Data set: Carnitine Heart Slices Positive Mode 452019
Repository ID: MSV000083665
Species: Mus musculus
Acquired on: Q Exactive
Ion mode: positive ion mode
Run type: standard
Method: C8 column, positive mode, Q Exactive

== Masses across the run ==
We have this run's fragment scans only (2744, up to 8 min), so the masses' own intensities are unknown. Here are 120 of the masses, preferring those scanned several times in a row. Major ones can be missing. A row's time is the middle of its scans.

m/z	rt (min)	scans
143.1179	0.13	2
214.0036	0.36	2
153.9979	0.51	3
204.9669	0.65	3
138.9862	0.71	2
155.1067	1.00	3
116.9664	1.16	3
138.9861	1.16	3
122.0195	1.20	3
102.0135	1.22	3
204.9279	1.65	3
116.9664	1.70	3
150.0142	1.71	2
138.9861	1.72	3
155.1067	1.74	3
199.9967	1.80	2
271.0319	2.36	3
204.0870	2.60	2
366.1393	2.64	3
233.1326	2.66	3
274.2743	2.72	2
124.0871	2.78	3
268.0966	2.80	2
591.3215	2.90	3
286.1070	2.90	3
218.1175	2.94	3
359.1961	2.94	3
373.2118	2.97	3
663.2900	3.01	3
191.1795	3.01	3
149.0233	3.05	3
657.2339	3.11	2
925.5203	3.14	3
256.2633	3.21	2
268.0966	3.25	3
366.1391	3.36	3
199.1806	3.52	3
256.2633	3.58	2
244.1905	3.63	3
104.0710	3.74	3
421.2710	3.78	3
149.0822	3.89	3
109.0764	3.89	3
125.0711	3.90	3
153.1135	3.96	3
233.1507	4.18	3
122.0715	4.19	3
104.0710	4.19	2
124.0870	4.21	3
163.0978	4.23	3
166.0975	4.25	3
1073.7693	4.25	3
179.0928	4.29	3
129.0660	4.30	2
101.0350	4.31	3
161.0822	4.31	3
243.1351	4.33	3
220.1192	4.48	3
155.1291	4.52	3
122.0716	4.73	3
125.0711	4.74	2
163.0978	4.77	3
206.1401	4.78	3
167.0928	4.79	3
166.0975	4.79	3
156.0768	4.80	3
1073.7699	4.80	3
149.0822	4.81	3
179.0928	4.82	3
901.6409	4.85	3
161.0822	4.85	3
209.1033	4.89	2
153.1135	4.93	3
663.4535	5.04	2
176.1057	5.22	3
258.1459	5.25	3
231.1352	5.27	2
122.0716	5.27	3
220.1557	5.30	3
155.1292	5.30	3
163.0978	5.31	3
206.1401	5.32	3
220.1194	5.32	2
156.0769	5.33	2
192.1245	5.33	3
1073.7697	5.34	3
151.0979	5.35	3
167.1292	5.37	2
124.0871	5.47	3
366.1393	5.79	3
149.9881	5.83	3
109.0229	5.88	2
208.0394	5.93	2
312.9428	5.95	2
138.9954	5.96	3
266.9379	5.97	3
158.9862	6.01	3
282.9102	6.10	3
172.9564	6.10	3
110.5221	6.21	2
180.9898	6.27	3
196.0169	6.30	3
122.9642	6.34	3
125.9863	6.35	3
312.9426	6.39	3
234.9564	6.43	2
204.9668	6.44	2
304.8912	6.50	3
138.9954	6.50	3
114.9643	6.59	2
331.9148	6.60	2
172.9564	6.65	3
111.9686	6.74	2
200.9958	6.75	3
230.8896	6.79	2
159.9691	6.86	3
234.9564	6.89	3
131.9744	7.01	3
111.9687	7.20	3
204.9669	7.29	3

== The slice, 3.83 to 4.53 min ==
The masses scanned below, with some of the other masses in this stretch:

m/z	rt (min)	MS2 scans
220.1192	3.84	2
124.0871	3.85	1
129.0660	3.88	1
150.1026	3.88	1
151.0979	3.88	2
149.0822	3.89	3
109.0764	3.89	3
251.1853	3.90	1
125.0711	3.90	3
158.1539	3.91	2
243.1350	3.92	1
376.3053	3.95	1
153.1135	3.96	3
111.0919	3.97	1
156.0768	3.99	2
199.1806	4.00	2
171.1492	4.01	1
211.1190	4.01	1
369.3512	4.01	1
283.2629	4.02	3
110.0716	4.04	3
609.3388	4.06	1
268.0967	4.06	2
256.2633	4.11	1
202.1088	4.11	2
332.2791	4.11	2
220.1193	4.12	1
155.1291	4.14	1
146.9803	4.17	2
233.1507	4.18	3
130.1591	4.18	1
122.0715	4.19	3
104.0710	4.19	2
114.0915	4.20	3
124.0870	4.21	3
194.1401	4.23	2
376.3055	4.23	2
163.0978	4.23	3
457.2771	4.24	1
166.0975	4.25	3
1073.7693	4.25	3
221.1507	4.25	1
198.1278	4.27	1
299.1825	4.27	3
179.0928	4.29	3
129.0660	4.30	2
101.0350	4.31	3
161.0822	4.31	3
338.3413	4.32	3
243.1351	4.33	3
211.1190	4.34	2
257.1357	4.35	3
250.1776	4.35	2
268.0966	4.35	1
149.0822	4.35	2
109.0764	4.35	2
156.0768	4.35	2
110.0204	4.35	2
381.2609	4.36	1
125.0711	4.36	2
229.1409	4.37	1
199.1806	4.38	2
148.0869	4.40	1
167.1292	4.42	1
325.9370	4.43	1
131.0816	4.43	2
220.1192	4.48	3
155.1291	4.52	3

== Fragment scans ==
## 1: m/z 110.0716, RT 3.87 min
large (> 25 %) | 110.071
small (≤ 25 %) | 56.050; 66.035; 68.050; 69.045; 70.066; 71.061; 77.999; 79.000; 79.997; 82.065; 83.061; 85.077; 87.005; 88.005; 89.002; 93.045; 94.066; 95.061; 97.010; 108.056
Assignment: Ion formula C5H8N3+; adduct and structure open. Confidence 1.00.
Peaks: 56.050: C3H6N+ loss of C2H2N2; 66.035: C4H4N+ loss of CH4N2; 68.050: C4H6N+ loss of CH2N2; 69.045: C3H5N2+ loss of C2H3N; 70.066: C4H8N+ loss of CN2; 71.061: C3H7N2+ loss of C2HN; 83.061: C4H7N2+ loss of HCN; 93.045: C5H5N2+ loss of NH3; 110.071: C5H8N3+ (precursor)

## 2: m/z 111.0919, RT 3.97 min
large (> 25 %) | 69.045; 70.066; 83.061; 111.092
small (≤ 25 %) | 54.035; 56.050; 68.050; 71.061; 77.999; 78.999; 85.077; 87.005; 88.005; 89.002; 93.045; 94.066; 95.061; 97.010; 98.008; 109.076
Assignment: Ion formula C6H11N2+; adduct and structure open. Confidence 1.00.
Peaks: 54.035: C3H4N+ loss of C3H7N; 56.050: C3H6N+ loss of C3H5N; 68.050: C4H6N+ loss of C2H5N; 69.045: C3H5N2+ loss of C3H6; 70.066: C4H8N+ loss of C2H3N; 71.061: C3H7N2+ loss of C3H4; 83.061: C4H7N2+ loss of C2H4; 85.077: C4H9N2+ loss of C2H2; 94.066: C6H8N+ loss of NH3; 95.061: C5H7N2+ loss of CH4; 111.092: C6H11N2+ (precursor)

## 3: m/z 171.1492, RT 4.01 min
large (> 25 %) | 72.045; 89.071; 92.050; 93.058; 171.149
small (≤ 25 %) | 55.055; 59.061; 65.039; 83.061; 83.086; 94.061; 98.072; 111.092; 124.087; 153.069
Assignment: Likely formula C9H18N2O ([M+H]+, ion C9H19N2O+). Confidence 0.90.
Candidates for C9H18N2O [M+H]+, with the chance of each: 3-Cyclohexyl-1,1-dimethylurea, CN(C)C(=O)NC1CCCCC1: 36%; something else: 64%
Peaks: 55.055: C4H7+; 59.061: C2H7N2+; 65.039: C5H5+; 72.045: C3H6NO+ loss of C6H13N; 83.061: C4H7N2+ loss of C5H12O; 83.086: C6H11+ loss of C3H8N2O; 89.071: C3H9N2O+ loss of C6H10; 92.050: C6H6N+; 93.058: C6H7N+•; 111.092: C6H11N2+ loss of C3H8O; 171.149: C9H19N2O+ (precursor)

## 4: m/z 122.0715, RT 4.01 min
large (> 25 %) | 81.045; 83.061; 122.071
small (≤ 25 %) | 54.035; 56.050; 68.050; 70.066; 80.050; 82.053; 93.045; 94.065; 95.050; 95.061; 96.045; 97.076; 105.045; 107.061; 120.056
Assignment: Ion formula C6H8N3+; adduct and structure open. Confidence 0.99.
Peaks: 54.035: C3H4N+ loss of C3H4N2; 56.050: C3H6N+ loss of C3H2N2; 68.050: C4H6N+ loss of C2H2N2; 80.050: C5H6N+ loss of CH2N2; 81.045: C4H5N2+ loss of C2H3N; 83.061: C4H7N2+ loss of C2HN; 93.045: C5H5N2+ loss of CH3N; 95.061: C5H7N2+ loss of HCN; 105.045: C6H5N2+ loss of NH3; 122.071: C6H8N3+ (precursor)

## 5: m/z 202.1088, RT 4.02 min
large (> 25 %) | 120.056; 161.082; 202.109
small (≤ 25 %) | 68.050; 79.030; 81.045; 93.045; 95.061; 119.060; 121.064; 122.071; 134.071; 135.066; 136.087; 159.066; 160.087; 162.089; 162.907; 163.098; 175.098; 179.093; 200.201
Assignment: Ion formula C10H12N5+; adduct and structure open. Confidence 0.99.
Peaks: 68.050: C4H6N+; 79.030: C4H3N2+; 81.045: C4H5N2+; 93.045: C5H5N2+; 95.061: C5H7N2+; 119.060: C7H7N2+ loss of C3H5N3; 120.056: C6H6N3+ loss of C4H6N2; 122.071: C6H8N3+ loss of C4H4N2; 134.071: C7H8N3+ loss of C3H4N2; 135.066: C6H7N4+ loss of C4H5N; 136.087: C7H10N3+ loss of C3H2N2; 159.066: C8H7N4+ loss of C2H5N; 160.087: C9H10N3+ loss of CH2N2; 161.082: C8H9N4+ loss of C2H3N; 163.098: C8H11N4+ loss of C2HN; 175.098: C9H11N4+ loss of HCN; 202.109: C10H12N5+ (precursor)

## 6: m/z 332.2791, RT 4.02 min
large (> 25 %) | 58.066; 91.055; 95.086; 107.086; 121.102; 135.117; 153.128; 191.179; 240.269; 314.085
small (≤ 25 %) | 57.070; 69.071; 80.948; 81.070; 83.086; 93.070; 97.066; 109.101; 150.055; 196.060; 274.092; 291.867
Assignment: Ion formula C18H38NO4+; adduct and structure open. Confidence 0.91.
Peaks: 57.070: C4H9+; 69.071: C5H9+; 81.070: C6H9+; 83.086: C6H11+; 91.055: C7H7+; 93.070: C7H9+; 95.086: C7H11+; 97.066: C6H9O+; 107.086: C8H11+; 109.101: C8H13+; 121.102: C9H13+; 135.117: C10H15+; 153.128: C10H17O+; 240.269: C16H34N+ loss of C2H4O4

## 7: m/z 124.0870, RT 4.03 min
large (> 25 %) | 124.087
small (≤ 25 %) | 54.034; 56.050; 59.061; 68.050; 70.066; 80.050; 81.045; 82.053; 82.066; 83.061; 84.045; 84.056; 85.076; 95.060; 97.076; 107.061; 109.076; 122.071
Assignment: Ion formula C6H10N3+; adduct and structure open. Confidence 1.00.
Peaks: 54.034: C3H4N+ loss of C3H6N2; 56.050: C3H6N+ loss of C3H4N2; 59.061: C2H7N2+ loss of C4H3N; 68.050: C4H6N+ loss of C2H4N2; 70.066: C4H8N+ loss of C2H2N2; 80.050: C5H6N+ loss of CH4N2; 81.045: C4H5N2+ loss of C2H5N; 82.066: C5H8N+ loss of CH2N2; 83.061: C4H7N2+ loss of C2H3N; 84.056: C3H6N3+ loss of C3H4; 85.076: C4H9N2+ loss of C2HN; 95.060: C5H7N2+ loss of CH3N; 97.076: C5H9N2+ loss of HCN; 107.061: C6H7N2+ loss of NH3; 124.087: C6H10N3+ (precursor)

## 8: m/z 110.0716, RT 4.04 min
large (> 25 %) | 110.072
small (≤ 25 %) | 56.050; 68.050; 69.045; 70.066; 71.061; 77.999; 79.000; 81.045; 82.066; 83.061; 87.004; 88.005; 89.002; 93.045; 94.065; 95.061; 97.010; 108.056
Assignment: Ion formula C5H8N3+; adduct and structure open. Confidence 1.00.
Peaks: 56.050: C3H6N+ loss of C2H2N2; 68.050: C4H6N+ loss of CH2N2; 69.045: C3H5N2+ loss of C2H3N; 70.066: C4H8N+ loss of CN2; 71.061: C3H7N2+ loss of C2HN; 81.045: C4H5N2+ loss of CH3N; 83.061: C4H7N2+ loss of HCN; 93.045: C5H5N2+ loss of NH3; 110.072: C5H8N3+ (precursor)

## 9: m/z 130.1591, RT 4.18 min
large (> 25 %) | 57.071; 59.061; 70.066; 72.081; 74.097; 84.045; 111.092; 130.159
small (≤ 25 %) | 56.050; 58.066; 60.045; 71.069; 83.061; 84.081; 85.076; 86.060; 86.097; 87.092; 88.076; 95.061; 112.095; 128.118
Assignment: Ion formula probably C8H20N+.

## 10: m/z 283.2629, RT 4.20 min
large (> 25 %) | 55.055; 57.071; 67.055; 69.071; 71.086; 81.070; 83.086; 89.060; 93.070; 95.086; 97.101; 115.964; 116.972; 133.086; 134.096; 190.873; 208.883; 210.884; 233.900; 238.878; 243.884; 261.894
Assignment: Likely formula C18H34O2 ([M+H]+, ion C18H35O2+).

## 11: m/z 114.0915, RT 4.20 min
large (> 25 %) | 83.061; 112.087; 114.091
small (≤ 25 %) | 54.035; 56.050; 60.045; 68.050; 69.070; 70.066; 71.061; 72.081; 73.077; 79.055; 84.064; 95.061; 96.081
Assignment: Likely formula C6H11NO ([M+H]+, ion C6H12NO+).

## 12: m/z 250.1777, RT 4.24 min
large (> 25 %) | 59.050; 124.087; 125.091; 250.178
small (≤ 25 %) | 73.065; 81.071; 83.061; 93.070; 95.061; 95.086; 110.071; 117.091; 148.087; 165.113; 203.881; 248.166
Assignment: Small ions: 117.091 C6H13O2+.

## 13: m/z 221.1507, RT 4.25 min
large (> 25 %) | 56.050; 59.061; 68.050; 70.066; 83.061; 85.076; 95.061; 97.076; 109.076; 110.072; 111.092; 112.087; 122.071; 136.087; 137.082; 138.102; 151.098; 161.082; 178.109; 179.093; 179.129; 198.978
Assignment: Ion formula probably C10H17N6+. This ion alone may not settle the call. Confidence 0.82.
Peaks: 56.050: C3H6N+; 59.061: C2H7N2+; 68.050: C4H6N+; 70.066: C4H8N+; 83.061: C4H7N2+; 85.076: C4H9N2+; 95.061: C5H7N2+; 97.076: C5H9N2+; 109.076: C6H9N2+; 110.072: C5H8N3+; 111.092: C6H11N2+; 112.087: C5H10N3+; 122.071: C6H8N3+ loss of C4H9N3; 136.087: C7H10N3+ loss of C3H7N3; 137.082: C6H9N4+ loss of C4H8N2; 138.102: C7H12N3+ loss of C3H5N3; 151.098: C7H11N4+ loss of C3H6N2; 161.082: C8H9N4+ loss of C2H8N2; 178.109: C8H12N5+ loss of C2H5N; 179.129: C9H15N4+ loss of CH2N2

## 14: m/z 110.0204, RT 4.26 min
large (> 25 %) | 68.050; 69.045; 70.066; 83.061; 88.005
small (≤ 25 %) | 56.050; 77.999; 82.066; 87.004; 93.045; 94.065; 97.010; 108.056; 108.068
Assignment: No confident match or formula.

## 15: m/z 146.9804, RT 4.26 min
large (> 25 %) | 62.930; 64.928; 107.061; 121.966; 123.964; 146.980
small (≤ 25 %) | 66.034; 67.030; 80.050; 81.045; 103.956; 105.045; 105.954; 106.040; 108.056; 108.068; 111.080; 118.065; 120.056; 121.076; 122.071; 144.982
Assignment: Reads as inorganic or metal-containing ion. Confidence 0.80.

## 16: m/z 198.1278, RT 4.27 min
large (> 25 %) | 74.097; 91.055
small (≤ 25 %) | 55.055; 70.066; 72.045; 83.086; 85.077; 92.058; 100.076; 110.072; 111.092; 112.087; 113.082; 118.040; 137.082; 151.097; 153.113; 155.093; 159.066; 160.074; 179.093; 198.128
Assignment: Ion formula C14H16N+; adduct and structure open. This scan alone may not settle the call. Confidence 0.95.
Peaks: 55.055: C4H7+; 70.066: C4H8N+; 83.086: C6H11+; 91.055: C7H7+; 198.128: C14H16N+ (precursor)

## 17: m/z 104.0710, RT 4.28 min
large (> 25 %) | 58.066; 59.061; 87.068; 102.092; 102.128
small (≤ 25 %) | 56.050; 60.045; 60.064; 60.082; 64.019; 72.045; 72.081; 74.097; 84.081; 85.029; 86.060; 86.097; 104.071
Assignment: Ion formula probably C4H10NO2+. Some main peaks are unassigned, so the spectrum may be mixed.

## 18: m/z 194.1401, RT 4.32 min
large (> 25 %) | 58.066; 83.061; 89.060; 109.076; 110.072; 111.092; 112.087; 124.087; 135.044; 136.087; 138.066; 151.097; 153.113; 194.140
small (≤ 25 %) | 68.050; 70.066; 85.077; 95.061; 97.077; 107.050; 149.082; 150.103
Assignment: Ion formula probably C9H16N5+. This scan alone may not settle the call. Confidence 0.81.
Peaks: 58.066: C3H8N+; 68.050: C4H6N+; 70.066: C4H8N+; 83.061: C4H7N2+; 85.077: C4H9N2+; 95.061: C5H7N2+ loss of C4H9N3; 97.077: C5H9N2+ loss of C4H7N3; 109.076: C6H9N2+ loss of C3H7N3; 110.072: C5H8N3+ loss of C4H8N2; 111.092: C6H11N2+ loss of C3H5N3; 112.087: C5H10N3+ loss of C4H6N2; 124.087: C6H10N3+ loss of C3H6N2; 136.087: C7H10N3+ loss of C2H6N2; 149.082: C7H9N4+ loss of C2H7N; 150.103: C8H12N3+ loss of CH4N2; 151.097: C7H11N4+ loss of C2H5N; 153.113: C7H13N4+ loss of C2H3N; 194.140: C9H16N5+ (precursor)

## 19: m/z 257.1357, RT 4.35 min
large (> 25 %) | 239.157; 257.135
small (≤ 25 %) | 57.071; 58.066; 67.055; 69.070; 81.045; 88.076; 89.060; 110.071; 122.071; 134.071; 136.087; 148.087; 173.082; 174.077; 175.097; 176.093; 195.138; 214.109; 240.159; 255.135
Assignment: Ion formula C11H22NaO5+; adduct and structure open. This ion alone may not settle the call.

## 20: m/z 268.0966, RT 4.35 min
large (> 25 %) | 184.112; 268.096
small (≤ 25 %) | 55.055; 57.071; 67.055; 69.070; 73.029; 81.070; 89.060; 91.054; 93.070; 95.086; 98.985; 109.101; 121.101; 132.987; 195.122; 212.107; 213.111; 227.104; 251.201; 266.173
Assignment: Ion formula probably C16H14NO3+. Confidence 0.87. Likely class: Coumarins and derivatives. May be an in-source fragment.
Peaks: 55.055: C4H7+; 67.055: C5H7+; 73.029: C3H5O2+; 81.070: C6H9+; 91.054: C7H7+; 93.070: C7H9+; 184.112: C13H14N+ loss of C3O3; 212.107: C14H14NO+ loss of C2O2; 268.096: C16H14NO3+ (precursor)

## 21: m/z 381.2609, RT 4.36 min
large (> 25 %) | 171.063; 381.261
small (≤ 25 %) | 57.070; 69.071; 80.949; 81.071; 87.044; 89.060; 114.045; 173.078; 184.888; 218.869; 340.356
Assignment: Ion formula probably C20H38NaO5+. This ion alone may not settle the call. Confidence 0.73.
Peaks: 57.070: C4H9+; 69.071: C5H9+; 81.071: C6H9+; 87.044: C4H7O2+; 171.063: C6H12NaO4+; 173.078: C6H14NaO4+; 381.261: C20H38NaO5+ (precursor)

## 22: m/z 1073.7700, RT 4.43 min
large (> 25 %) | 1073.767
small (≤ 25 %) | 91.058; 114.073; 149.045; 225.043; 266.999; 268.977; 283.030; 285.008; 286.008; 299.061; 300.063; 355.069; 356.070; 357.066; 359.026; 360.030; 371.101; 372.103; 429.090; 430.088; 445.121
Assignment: Reads as siloxane background ion. Confidence 0.95.

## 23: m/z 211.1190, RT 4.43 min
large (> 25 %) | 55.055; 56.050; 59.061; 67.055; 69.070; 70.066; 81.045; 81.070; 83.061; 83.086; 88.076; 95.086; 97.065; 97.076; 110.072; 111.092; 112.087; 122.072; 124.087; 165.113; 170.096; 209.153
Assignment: Ion formula probably C9H15N4O2+. The call may need more than this one scan. Confidence 0.83.
Peaks: 55.055: C4H7+; 56.050: C3H6N+; 59.061: C2H7N2+; 67.055: C5H7+; 69.070: C5H9+; 70.066: C4H8N+; 81.045: C4H5N2+; 81.070: C6H9+; 83.061: C4H7N2+; 83.086: C6H11+; 88.076: C4H10NO+; 95.086: C7H11+; 97.065: C6H9O+; 97.076: C5H9N2+; 110.072: C5H8N3+; 111.092: C6H11N2+; 112.087: C5H10N3+ loss of C4H5NO2; 122.072: C6H8N3+ loss of C3H7NO2; 124.087: C6H10N3+ loss of C3H5NO2; 165.113: C8H13N4+ loss of CH2O2

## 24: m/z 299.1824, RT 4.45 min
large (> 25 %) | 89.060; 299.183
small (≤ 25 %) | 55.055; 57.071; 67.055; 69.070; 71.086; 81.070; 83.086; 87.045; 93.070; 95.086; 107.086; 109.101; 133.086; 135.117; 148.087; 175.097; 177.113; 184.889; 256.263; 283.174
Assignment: Small ions: 148.087 C8H10N3+, 135.117 C10H15+, 133.086 C6H13O3+, 109.101 C8H13+, 107.086 C8H11+, 95.086 C7H11+, 93.070 C7H9+, 89.060 C4H9O2+, 87.045 C4H7O2+, 83.086 C6H11+, 81.070 C6H9+, 71.086 C5H11+. Possible markers: 133.086 (polyethylene glycol unit), 89.060 (polyethylene glycol unit).

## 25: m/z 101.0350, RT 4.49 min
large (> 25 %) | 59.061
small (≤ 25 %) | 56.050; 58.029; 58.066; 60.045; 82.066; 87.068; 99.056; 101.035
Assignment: No annotation.

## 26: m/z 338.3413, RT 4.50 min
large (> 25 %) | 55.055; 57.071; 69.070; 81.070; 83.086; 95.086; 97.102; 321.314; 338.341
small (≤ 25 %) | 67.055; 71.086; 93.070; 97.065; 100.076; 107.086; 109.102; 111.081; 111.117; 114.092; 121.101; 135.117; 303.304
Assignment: Tentatively the lipid FA 22:1 amide (C22H43NO, [M+H]+). Confidence 0.58.
Peaks: 55.055: C4H7+; 57.071: C4H9+; 67.055: C5H7+; 69.070: C5H9+; 71.086: C5H11+; 81.070: C6H9+; 83.086: C6H11+; 93.070: C7H9+; 95.086: C7H11+; 97.065: C6H9O+; 97.102: C7H13+; 100.076: C5H10NO+; 107.086: C8H11+; 109.102: C8H13+; 111.081: C7H11O+; 111.117: C8H15+; 114.092: C6H12NO+; 121.101: C9H13+; 135.117: C10H15+; 303.304: C22H39+ loss of H2O + NH3; 321.314: C22H41O+ loss of NH3; 338.341: C22H44NO+ (precursor)

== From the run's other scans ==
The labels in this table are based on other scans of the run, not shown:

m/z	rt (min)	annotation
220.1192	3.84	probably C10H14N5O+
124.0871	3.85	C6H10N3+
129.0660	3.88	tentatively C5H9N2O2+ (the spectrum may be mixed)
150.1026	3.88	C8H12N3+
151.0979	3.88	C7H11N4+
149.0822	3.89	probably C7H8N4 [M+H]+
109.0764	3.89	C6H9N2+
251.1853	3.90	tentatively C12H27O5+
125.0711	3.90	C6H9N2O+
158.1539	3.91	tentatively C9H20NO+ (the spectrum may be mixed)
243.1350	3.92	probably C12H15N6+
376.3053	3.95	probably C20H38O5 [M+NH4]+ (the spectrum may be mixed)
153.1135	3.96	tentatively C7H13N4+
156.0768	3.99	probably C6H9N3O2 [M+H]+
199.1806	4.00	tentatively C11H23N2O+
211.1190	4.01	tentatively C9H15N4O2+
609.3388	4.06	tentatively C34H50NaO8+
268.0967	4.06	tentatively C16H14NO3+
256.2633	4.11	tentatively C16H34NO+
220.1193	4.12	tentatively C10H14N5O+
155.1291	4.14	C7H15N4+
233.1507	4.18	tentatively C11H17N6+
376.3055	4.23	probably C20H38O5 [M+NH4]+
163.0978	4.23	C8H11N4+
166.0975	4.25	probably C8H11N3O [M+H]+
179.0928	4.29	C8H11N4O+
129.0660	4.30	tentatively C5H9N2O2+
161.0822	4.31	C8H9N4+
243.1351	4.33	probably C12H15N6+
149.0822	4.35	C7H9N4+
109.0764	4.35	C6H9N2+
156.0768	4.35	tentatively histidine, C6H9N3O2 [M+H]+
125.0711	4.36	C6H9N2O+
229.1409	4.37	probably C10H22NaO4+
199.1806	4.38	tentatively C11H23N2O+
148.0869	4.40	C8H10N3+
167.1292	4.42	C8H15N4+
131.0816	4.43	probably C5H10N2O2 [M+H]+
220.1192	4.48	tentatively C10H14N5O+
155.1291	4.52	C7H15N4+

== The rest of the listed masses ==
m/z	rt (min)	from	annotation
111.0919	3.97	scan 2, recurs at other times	C6H11N2+ (perhaps background, or a peak's tail)
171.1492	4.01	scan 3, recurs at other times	probably C9H18N2O [M+H]+ (perhaps background, or a peak's tail)
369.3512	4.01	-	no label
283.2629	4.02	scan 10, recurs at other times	probably C18H34O2 [M+H]+ (perhaps background, or a peak's tail)
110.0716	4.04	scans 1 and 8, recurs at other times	C5H8N3+ (perhaps background, or a peak's tail)
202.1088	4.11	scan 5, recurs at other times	C10H12N5+ (perhaps background, or a peak's tail)
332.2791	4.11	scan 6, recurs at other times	C18H38NO4+ (perhaps background, or a peak's tail)
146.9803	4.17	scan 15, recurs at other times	probably an inorganic or metal-containing ion (perhaps background, or a peak's tail)
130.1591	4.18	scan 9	tentatively C8H20N+
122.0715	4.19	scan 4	C6H8N3+
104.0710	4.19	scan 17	tentatively C4H10NO2+ (the spectrum may be mixed)
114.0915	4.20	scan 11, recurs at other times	probably C6H11NO [M+H]+ (perhaps background, or a peak's tail)
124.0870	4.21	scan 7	C6H10N3+
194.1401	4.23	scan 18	tentatively C9H16N5+
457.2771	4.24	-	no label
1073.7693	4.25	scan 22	probably a siloxane background ion
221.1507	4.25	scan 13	tentatively C10H17N6+
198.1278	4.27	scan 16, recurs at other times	probably C14H16N+ (perhaps background, or a peak's tail)
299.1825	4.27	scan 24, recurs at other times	no label (perhaps background, or a peak's tail)
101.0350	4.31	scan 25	no label
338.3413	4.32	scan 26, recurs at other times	tentatively FA 22:1 amide, C22H43NO [M+H]+, usually a lab contaminant (perhaps background, or a peak's tail)
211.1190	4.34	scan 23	tentatively C9H15N4O2+
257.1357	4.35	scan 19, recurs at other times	probably C11H22NaO5+ (perhaps background, or a peak's tail)
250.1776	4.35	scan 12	no label
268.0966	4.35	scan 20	tentatively C16H14NO3+
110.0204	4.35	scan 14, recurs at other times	no label (perhaps background, or a peak's tail)
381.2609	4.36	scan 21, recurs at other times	tentatively C20H38NaO5+ (perhaps background, or a peak's tail)
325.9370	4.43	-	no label